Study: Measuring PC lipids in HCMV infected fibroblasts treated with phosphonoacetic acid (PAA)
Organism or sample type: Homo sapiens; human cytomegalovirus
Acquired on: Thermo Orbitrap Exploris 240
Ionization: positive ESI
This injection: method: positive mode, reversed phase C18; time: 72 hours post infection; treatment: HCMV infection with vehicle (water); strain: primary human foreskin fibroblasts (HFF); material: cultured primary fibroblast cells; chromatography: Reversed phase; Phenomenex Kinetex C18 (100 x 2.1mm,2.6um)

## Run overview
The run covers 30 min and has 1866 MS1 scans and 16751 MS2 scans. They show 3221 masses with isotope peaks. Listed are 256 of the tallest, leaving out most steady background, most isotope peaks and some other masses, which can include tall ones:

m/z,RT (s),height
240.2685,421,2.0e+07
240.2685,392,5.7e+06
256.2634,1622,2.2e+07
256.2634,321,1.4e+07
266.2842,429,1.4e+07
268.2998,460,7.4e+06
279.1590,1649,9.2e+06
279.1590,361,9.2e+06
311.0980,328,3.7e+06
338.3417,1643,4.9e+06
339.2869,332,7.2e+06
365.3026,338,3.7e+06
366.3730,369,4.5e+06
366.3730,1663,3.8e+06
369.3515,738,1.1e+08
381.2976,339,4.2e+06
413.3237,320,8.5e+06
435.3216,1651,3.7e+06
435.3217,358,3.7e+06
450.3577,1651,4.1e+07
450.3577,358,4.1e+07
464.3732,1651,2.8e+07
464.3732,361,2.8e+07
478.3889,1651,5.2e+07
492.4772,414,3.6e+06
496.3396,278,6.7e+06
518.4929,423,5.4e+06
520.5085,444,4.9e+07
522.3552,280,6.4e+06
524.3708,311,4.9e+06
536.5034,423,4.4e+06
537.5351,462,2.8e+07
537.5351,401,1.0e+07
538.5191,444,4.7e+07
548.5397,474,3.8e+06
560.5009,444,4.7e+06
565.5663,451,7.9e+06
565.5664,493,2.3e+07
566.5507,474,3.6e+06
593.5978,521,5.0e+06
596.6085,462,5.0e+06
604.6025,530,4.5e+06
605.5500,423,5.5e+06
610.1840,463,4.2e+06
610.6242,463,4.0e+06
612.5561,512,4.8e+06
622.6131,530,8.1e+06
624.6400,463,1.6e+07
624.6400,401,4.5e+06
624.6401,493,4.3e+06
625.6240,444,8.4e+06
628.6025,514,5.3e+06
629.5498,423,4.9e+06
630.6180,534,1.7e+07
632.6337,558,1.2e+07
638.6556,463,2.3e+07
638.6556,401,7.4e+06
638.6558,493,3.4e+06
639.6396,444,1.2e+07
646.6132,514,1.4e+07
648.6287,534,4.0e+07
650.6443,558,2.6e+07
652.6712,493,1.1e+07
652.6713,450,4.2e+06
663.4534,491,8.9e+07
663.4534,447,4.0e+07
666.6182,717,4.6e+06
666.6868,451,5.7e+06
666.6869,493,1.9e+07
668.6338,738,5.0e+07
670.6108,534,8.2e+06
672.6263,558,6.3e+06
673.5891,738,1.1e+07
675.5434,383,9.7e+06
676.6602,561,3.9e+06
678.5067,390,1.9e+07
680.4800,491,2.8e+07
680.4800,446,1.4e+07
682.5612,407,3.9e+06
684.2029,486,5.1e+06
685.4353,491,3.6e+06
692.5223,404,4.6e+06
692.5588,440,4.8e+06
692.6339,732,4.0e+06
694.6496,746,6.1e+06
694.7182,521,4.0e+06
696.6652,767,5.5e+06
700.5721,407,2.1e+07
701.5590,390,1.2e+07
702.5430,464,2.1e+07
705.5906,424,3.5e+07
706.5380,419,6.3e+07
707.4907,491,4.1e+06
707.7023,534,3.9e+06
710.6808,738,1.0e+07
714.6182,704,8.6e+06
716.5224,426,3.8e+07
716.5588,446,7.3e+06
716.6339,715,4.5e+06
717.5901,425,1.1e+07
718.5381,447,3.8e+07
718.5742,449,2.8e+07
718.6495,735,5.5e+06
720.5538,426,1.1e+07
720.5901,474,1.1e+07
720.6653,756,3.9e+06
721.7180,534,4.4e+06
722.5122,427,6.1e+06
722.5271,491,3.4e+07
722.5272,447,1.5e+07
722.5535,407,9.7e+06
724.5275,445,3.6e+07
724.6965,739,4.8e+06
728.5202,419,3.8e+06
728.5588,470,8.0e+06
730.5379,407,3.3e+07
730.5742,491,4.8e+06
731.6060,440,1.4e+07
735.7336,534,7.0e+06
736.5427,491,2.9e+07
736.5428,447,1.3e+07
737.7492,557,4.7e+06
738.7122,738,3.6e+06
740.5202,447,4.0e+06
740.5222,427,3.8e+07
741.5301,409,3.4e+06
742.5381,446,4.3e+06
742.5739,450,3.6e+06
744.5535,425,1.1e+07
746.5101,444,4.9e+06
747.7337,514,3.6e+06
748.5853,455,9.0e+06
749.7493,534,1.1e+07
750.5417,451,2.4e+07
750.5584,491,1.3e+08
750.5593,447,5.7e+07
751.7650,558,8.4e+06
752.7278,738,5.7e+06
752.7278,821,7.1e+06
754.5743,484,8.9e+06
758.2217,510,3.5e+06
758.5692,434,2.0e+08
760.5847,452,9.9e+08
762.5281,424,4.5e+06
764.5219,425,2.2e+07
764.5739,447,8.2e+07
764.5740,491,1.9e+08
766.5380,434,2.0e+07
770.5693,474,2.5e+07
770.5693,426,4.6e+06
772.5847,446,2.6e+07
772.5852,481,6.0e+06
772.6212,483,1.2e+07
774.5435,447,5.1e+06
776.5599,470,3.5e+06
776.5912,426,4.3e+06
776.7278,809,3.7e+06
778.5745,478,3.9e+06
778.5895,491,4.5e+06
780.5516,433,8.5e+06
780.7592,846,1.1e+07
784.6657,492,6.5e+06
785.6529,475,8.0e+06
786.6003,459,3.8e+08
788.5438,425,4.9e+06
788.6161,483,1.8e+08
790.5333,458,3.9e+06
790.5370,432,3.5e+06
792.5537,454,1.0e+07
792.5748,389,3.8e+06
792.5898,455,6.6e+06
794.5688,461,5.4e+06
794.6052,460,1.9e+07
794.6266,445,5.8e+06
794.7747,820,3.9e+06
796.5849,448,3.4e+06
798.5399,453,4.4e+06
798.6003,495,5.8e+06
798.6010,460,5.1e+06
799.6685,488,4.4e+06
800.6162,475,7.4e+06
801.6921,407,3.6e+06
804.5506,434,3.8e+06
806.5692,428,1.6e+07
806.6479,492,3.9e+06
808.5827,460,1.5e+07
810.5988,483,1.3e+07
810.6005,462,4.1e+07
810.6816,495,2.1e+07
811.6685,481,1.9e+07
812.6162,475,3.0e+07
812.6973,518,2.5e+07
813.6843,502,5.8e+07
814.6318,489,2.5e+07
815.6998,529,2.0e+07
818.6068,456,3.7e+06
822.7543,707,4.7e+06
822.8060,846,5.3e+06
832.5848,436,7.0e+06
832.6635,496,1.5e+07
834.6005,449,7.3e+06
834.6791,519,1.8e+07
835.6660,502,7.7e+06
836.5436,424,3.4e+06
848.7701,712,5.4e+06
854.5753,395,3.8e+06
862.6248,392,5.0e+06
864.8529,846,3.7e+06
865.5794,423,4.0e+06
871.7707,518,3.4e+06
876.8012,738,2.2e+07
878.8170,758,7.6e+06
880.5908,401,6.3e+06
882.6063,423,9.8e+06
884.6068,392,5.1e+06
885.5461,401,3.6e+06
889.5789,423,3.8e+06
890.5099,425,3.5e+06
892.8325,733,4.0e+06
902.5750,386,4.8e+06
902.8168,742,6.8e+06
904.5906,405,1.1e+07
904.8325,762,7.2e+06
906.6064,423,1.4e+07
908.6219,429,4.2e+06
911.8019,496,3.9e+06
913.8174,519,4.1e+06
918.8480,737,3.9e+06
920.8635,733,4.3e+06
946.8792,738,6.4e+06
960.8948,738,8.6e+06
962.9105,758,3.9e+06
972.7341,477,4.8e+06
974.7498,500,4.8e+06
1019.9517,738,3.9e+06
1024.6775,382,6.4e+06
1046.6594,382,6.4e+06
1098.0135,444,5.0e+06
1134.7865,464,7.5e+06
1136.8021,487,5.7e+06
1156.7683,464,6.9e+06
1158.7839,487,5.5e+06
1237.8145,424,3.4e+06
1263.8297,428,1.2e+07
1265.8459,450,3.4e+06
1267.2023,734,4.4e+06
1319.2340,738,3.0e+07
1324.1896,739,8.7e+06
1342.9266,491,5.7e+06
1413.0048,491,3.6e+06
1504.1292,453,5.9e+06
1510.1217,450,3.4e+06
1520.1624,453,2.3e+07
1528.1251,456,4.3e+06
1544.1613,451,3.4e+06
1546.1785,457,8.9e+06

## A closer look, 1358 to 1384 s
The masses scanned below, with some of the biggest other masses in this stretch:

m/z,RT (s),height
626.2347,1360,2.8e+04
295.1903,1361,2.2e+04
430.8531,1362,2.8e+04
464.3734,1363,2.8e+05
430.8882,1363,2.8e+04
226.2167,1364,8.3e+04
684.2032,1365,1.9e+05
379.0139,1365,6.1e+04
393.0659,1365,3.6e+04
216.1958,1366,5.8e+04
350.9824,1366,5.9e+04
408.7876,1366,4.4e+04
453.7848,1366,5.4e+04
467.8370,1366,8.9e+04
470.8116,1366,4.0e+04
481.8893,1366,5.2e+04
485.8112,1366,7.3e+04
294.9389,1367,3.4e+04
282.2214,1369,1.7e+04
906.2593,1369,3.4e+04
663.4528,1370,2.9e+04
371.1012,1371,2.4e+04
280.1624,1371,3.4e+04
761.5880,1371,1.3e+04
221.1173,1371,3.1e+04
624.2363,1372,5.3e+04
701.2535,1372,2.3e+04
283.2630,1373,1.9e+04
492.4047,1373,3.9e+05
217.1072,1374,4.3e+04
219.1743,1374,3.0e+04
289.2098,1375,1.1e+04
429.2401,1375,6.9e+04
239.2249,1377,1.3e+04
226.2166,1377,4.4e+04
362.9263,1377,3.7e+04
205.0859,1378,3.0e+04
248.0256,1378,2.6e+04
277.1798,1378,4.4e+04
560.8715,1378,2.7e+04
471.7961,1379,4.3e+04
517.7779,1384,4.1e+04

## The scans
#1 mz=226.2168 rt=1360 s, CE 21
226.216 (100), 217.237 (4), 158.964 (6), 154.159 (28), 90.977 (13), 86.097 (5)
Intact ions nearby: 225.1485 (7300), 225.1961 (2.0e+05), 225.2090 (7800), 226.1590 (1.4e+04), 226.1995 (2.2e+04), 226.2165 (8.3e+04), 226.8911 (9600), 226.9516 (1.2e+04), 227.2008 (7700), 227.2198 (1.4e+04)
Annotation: Tentative composition C14H28NO+. Confidence 0.51.
Annotated peaks: m/z 226.216 precursor; m/z 154.159 C10H20N+ loss of C4H8O; m/z 86.097 C5H12N+ loss of C9H16O

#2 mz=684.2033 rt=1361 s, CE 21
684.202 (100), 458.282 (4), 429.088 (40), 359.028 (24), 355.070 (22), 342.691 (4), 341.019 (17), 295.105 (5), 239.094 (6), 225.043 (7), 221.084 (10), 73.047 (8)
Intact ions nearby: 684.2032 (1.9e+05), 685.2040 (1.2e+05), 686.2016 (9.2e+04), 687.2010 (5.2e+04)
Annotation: Likely siloxane background ion. Confidence 0.95.

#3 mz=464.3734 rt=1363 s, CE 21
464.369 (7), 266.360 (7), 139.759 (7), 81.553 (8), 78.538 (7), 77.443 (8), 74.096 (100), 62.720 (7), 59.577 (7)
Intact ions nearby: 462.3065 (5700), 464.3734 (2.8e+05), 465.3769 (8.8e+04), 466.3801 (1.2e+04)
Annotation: Tentative composition C28H50NO4+. This scan alone may not settle the call. Confidence 0.87.
Annotated peaks: m/z 464.369 precursor; m/z 74.096 C4H12N+

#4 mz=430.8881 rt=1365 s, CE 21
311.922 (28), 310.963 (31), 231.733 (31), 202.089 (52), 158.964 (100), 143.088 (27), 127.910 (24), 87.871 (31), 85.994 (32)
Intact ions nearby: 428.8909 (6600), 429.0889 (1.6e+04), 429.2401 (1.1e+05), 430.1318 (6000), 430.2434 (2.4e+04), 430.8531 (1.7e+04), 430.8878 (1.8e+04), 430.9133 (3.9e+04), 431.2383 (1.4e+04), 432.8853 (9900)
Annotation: Likely inorganic or metal-containing ion. Confidence 0.65. The spectrum may be mixed.

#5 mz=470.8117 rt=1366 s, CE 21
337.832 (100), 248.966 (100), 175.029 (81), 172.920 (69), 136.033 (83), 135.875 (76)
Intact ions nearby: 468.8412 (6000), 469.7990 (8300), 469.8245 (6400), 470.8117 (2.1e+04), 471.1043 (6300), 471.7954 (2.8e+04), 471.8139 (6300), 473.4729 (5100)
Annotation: Likely inorganic or metal-containing ion. Confidence 0.65.

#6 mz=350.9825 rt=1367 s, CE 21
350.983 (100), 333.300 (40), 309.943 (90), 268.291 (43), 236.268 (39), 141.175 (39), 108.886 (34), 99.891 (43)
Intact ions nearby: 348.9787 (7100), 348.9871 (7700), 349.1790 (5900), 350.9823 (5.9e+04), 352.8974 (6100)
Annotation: Likely inorganic or metal-containing ion. This scan alone may not settle the call. Confidence 0.78.

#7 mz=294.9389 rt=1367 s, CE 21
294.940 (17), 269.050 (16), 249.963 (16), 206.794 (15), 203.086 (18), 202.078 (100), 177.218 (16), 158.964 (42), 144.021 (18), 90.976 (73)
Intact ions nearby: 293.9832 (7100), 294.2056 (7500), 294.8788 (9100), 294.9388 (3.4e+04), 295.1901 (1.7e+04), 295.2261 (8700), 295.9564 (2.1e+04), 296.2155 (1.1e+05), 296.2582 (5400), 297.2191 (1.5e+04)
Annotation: Likely salt cluster ion. Confidence 0.95. The spectrum may be mixed.

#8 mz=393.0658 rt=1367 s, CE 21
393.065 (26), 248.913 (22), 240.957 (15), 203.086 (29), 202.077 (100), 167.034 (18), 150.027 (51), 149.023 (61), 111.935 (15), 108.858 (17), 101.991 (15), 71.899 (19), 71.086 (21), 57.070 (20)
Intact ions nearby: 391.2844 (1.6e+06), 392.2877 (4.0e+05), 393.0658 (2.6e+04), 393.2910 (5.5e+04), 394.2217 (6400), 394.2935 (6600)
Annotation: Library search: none. Formula: undetermined. The spectrum may be mixed.

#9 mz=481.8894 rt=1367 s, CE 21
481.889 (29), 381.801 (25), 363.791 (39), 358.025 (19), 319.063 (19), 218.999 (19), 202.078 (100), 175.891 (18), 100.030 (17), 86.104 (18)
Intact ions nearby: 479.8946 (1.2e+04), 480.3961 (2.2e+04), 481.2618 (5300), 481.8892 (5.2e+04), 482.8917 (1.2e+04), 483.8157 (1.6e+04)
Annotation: Likely inorganic or metal-containing ion. This scan alone may not settle the call. Confidence 0.78.

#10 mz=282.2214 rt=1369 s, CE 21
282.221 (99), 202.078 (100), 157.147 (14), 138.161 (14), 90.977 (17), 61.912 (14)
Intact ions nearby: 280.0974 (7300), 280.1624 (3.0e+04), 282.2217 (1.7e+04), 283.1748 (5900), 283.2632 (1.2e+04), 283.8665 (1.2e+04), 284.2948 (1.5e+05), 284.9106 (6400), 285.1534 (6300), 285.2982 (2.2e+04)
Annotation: Tentative composition C20H28N+. Much of the strong signal is not assigned to this ion.

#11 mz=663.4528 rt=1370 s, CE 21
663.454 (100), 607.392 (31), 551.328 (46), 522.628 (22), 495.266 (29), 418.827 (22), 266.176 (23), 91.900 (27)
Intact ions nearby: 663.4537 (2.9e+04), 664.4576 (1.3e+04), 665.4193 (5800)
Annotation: Tentatively Tris(2,4-di-tert-butylphenyl)phosphate, CC(C)(C)c1ccc(OP(=O)(Oc2ccc(C(C)(C)C)cc2C(C)(C)C)Oc2ccc(C(C)(C)C)cc2C(C)(C)C)c(C(C)(C)C)c1 or a related isomer (C42H63O4P, [M+H]+). Confidence 0.63.
Ranked candidates for C42H63O4P [M+H]+: 28% Tris(2,4-di-tert-butylphenyl)phosphate, CC(C)(C)c1ccc(OP(=O)(Oc2ccc(C(C)(C)C)cc2C(C)(C)C)Oc2ccc(C(C)(C)C)cc2C(C)(C)C)c(C(C)(C)C)c1; 72% not listed
Annotated peaks: m/z 663.454 precursor; m/z 607.392 C38H56O4P+ loss of C4H8; m/z 551.328 C34H48O4P+ loss of C8H16; m/z 495.266 C30H40O4P+ loss of C12H24

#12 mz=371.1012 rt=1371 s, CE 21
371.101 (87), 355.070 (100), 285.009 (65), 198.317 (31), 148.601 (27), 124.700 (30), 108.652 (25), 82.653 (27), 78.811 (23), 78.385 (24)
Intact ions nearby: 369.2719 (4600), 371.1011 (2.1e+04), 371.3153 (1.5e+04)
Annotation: Likely siloxane background ion. This scan alone may not settle the call. Confidence 0.93.

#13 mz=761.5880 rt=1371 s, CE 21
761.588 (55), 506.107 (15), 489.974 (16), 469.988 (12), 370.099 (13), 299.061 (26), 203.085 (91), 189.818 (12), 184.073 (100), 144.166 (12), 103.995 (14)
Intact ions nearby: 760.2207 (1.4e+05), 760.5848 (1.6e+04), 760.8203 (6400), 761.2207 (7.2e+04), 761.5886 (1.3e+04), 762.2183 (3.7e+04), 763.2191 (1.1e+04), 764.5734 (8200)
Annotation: Likely the lipid PC 34:1 (C42H82NO8P, [M+H]+). The selected precursor is its M+1 isotope peak. Confidence 0.76. The spectrum may be mixed.

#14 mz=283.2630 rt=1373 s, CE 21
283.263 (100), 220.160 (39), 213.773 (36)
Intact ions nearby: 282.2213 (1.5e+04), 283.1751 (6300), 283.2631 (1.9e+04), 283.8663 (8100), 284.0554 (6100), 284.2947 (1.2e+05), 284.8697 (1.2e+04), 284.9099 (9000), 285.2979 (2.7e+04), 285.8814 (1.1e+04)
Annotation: Ion formula C18H35O2+; adduct and structure open. This scan alone may not settle the call.

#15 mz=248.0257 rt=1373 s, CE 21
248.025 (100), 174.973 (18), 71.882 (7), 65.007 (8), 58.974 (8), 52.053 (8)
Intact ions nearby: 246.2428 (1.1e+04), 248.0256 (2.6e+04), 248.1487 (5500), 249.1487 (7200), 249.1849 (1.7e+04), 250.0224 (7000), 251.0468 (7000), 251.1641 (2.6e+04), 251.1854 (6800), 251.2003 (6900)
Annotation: Likely inorganic or metal-containing ion. Confidence 0.65.

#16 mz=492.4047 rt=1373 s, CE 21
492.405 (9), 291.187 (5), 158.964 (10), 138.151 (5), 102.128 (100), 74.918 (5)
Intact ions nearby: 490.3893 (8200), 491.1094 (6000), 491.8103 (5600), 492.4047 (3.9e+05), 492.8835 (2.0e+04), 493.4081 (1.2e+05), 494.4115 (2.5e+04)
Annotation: Tentatively CCCCCCNC(=O)CCC(C)C1CCC2C3C(O)CC4CC(O)CCC4(C)C3CC(O)C12C or a related isomer (C30H53NO4, [M+H]+). This scan alone may not settle the call. Confidence 0.67.
Ranked candidates for C30H53NO4 [M+H]+: 36% CCCCCCNC(=O)CCC(C)C1CCC2C3C(O)CC4CC(O)CCC4(C)C3CC(O)C12C; 5% CCCCCCNC(=O)CCC(C)C1CCC2C3C(O)C(O)C4CC(O)CCC4(C)C3CCC12C (in silico); 59% not listed
Annotated peaks: m/z 492.405 precursor; m/z 102.128 C6H16N+

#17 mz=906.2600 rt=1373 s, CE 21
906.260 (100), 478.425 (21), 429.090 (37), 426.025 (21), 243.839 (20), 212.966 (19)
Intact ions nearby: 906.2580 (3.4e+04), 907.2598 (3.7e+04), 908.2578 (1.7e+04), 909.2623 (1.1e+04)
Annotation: Likely siloxane background ion. This scan alone may not settle the call. Confidence 0.93.

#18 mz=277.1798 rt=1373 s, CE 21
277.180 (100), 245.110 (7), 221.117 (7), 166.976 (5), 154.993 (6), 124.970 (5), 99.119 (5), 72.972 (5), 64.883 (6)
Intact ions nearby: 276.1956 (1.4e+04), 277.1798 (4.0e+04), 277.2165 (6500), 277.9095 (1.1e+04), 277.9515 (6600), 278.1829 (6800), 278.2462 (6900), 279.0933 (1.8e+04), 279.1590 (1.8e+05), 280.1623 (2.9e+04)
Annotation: Tentative composition C17H25O3+.

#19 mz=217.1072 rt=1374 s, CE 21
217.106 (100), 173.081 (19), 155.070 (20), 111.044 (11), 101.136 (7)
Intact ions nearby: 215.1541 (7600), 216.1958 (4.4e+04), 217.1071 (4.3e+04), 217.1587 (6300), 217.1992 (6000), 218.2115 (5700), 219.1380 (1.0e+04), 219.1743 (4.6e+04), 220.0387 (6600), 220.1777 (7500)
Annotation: Tentative composition C10H17O5+. This spectrum alone may not be enough to confirm it. Confidence 0.75.
Ranked candidates: 9% bis(2-hydroxyethyl) hexanedioate, O=C(CCCCC(=O)OCCO)OCCO as [M+H-H2O]+; 9% Lactone G (AA-DEG), O=C1CCCCC(=O)OCCOCCO1 as [M+H]+; 6% 6-[2-(2-hydroxyethoxy)ethoxy]-6-oxohexanoic acid, O=C(O)CCCCC(=O)OCCOCCO as [M+H-H2O]+; 76% not listed
Annotated peaks: m/z 217.106 precursor; m/z 173.081 C8H13O4+ loss of C2H4O; m/z 155.070 C8H11O3+ loss of C2H6O2; m/z 111.044 C6H7O2+ loss of C4H10O3

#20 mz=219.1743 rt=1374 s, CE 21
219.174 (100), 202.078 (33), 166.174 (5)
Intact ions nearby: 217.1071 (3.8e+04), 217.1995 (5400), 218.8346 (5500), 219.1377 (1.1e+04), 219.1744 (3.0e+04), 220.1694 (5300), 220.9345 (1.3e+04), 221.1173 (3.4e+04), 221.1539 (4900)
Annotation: Tentative composition C15H23O+. This scan alone may not settle the call.

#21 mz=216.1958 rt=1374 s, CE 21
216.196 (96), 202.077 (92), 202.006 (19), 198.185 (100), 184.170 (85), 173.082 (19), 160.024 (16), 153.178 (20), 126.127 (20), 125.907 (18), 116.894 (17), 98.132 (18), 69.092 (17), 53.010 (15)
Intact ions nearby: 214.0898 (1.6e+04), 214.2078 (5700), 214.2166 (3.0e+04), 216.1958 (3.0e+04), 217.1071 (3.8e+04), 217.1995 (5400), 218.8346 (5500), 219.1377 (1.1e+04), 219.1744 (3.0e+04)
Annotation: Ion formula C12H26NO2+; adduct and structure open. This scan alone may not settle the call.

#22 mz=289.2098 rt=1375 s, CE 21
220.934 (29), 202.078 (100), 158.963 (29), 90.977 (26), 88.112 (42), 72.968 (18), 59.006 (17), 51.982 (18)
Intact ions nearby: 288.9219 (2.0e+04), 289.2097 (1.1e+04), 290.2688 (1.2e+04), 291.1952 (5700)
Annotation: Likely inorganic or metal-containing ion. This scan alone may not settle the call. Confidence 0.78. The spectrum may be mixed.

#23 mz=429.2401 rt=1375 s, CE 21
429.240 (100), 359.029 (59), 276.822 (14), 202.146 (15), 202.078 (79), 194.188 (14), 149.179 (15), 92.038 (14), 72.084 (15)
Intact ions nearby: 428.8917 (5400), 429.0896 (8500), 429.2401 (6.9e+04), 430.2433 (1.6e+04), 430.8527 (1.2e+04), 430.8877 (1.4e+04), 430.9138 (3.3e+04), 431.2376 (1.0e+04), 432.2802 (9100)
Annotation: Likely siloxane background ion. This scan alone may not settle the call. Confidence 0.93.

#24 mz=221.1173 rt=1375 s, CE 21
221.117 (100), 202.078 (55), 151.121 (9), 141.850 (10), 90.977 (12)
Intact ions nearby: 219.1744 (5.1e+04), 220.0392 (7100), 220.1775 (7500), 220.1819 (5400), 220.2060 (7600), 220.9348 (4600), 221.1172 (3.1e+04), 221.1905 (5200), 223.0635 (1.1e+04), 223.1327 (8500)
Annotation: Tentative composition C13H17O3+. Possibly formed in the source.

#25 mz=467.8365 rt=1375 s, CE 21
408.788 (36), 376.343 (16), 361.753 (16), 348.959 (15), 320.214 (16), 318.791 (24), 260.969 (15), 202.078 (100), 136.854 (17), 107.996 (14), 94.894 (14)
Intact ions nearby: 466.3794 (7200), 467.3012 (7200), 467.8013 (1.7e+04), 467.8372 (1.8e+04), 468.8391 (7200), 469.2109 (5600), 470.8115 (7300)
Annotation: Likely inorganic or metal-containing ion. This scan alone may not settle the call. Confidence 0.78. The spectrum may be mixed.

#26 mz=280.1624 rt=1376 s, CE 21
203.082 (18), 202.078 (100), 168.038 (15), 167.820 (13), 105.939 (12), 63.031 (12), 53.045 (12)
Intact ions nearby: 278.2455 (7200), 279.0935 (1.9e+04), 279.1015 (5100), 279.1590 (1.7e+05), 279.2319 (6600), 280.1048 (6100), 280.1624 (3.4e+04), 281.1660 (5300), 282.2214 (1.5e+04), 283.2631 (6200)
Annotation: Ion formula C16H23O4+; adduct and structure open. The selected precursor is its M+1 isotope peak.

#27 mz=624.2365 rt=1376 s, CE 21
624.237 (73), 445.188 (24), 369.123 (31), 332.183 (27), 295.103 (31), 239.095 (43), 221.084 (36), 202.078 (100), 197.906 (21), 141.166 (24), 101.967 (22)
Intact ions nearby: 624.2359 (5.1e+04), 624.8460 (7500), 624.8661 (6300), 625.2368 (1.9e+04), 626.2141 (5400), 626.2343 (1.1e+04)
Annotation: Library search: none. Formula: undetermined.

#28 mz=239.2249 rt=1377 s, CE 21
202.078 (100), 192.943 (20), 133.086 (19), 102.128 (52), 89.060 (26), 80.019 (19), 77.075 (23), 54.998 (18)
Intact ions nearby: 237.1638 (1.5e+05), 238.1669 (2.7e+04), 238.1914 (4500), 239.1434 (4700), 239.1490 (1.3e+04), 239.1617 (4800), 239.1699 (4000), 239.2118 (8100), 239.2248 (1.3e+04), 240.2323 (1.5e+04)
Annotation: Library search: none. Formula: undetermined. The spectrum may be mixed.

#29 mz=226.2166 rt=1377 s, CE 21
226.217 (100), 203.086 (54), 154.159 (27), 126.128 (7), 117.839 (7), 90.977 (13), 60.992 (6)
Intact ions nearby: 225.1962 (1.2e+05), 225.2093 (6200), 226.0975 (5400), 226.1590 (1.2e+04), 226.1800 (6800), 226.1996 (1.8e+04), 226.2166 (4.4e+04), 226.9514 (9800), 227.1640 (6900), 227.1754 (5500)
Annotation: Tentative composition C14H28NO+. This scan alone may not settle the call. The spectrum may be mixed.

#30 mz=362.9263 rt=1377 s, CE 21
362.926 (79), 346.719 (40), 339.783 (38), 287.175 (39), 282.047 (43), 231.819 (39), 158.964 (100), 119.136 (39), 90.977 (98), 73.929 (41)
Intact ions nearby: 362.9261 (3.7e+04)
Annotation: Likely salt cluster ion. Confidence 0.65.

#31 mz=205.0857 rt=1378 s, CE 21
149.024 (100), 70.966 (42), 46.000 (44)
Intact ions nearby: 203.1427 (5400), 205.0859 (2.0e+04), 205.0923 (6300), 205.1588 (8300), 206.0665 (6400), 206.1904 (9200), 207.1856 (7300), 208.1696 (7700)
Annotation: Ion C12H13O3+, likely [M+H]+ of C12H12O3; structure open. Confidence 0.71.
Annotated peaks: m/z 149.024 C8H5O3+ loss of C4H8

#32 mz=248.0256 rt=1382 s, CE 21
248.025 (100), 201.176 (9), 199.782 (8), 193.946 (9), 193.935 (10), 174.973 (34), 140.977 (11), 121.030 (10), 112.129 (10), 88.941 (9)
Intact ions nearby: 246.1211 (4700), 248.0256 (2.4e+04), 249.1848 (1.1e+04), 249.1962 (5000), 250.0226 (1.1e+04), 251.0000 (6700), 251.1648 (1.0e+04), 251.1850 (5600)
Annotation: Likely inorganic or metal-containing ion. Confidence 0.65.

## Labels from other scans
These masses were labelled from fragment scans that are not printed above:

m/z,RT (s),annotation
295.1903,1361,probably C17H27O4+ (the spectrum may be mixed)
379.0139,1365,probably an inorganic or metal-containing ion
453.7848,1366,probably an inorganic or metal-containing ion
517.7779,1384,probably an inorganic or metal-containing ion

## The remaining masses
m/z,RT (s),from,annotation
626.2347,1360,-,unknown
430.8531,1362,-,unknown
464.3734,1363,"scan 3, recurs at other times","tentatively C28H50NO4+ (perhaps background, or a peak's tail)"
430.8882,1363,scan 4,probably an inorganic or metal-containing ion
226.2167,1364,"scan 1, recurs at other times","tentatively C14H28NO+ (perhaps background, or a peak's tail)"
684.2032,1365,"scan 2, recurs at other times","probably a siloxane background ion (perhaps background, or a peak's tail)"
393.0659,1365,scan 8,unknown
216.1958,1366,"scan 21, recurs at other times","probably C12H26NO2+ (perhaps background, or a peak's tail)"
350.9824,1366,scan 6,probably an inorganic or metal-containing ion
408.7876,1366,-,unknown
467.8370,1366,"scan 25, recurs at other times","probably an inorganic or metal-containing ion (perhaps background, or a peak's tail)"
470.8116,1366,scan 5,probably an inorganic or metal-containing ion
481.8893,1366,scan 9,probably an inorganic or metal-containing ion
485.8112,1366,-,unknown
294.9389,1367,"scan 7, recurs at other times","probably a salt cluster ion (perhaps background, or a peak's tail)"
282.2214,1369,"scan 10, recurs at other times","tentatively C20H28N+ (the spectrum may be mixed) (perhaps background, or a peak's tail)"
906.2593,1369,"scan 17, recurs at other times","probably a siloxane background ion (perhaps background, or a peak's tail)"
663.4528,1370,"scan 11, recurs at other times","tentatively Tris(2,4-di-tert-butylphenyl)phosphate or an isomer, C42H63O4P [M+H]+, usually a lab contaminant (perhaps background, or a peak's tail)"
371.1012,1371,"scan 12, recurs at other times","probably a siloxane background ion (perhaps background, or a peak's tail)"
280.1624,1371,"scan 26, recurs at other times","perhaps an isotope peak of C16H23O4+ (perhaps background, or a peak's tail)"
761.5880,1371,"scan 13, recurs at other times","perhaps an isotope peak of C42H83NO8P+ (perhaps background, or a peak's tail)"
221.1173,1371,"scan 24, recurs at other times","tentatively C13H17O3+ (perhaps background, or a peak's tail)"
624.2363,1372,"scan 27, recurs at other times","unknown (perhaps background, or a peak's tail)"
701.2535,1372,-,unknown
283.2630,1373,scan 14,probably C18H35O2+
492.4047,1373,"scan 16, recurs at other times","tentatively CCCCCCNC(=O)CCC(C)C1CCC2C3C(O)CC4CC(O)CCC4(C)C3CC(O)C12C or an isomer, C30H53NO4 [M+H]+ (perhaps background, or a peak's tail)"
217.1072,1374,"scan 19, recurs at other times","tentatively C10H17O5+ (perhaps background, or a peak's tail)"
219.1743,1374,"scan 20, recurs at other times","tentatively C15H23O+ (perhaps background, or a peak's tail)"
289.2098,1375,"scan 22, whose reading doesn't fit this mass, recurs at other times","unknown (perhaps background, or a peak's tail)"
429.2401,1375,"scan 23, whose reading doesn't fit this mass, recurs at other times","unknown (perhaps background, or a peak's tail)"
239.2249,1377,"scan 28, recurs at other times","unknown (perhaps background, or a peak's tail)"
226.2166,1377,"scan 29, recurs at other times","tentatively C14H28NO+ (the spectrum may be mixed) (perhaps background, or a peak's tail)"
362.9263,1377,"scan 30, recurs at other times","probably a salt cluster ion (perhaps background, or a peak's tail)"
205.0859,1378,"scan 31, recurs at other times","probably C12H12O3 [M+H]+ (perhaps background, or a peak's tail)"
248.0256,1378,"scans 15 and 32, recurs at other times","probably an inorganic or metal-containing ion (perhaps background, or a peak's tail)"
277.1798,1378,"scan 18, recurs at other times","tentatively C17H25O3+ (perhaps background, or a peak's tail)"
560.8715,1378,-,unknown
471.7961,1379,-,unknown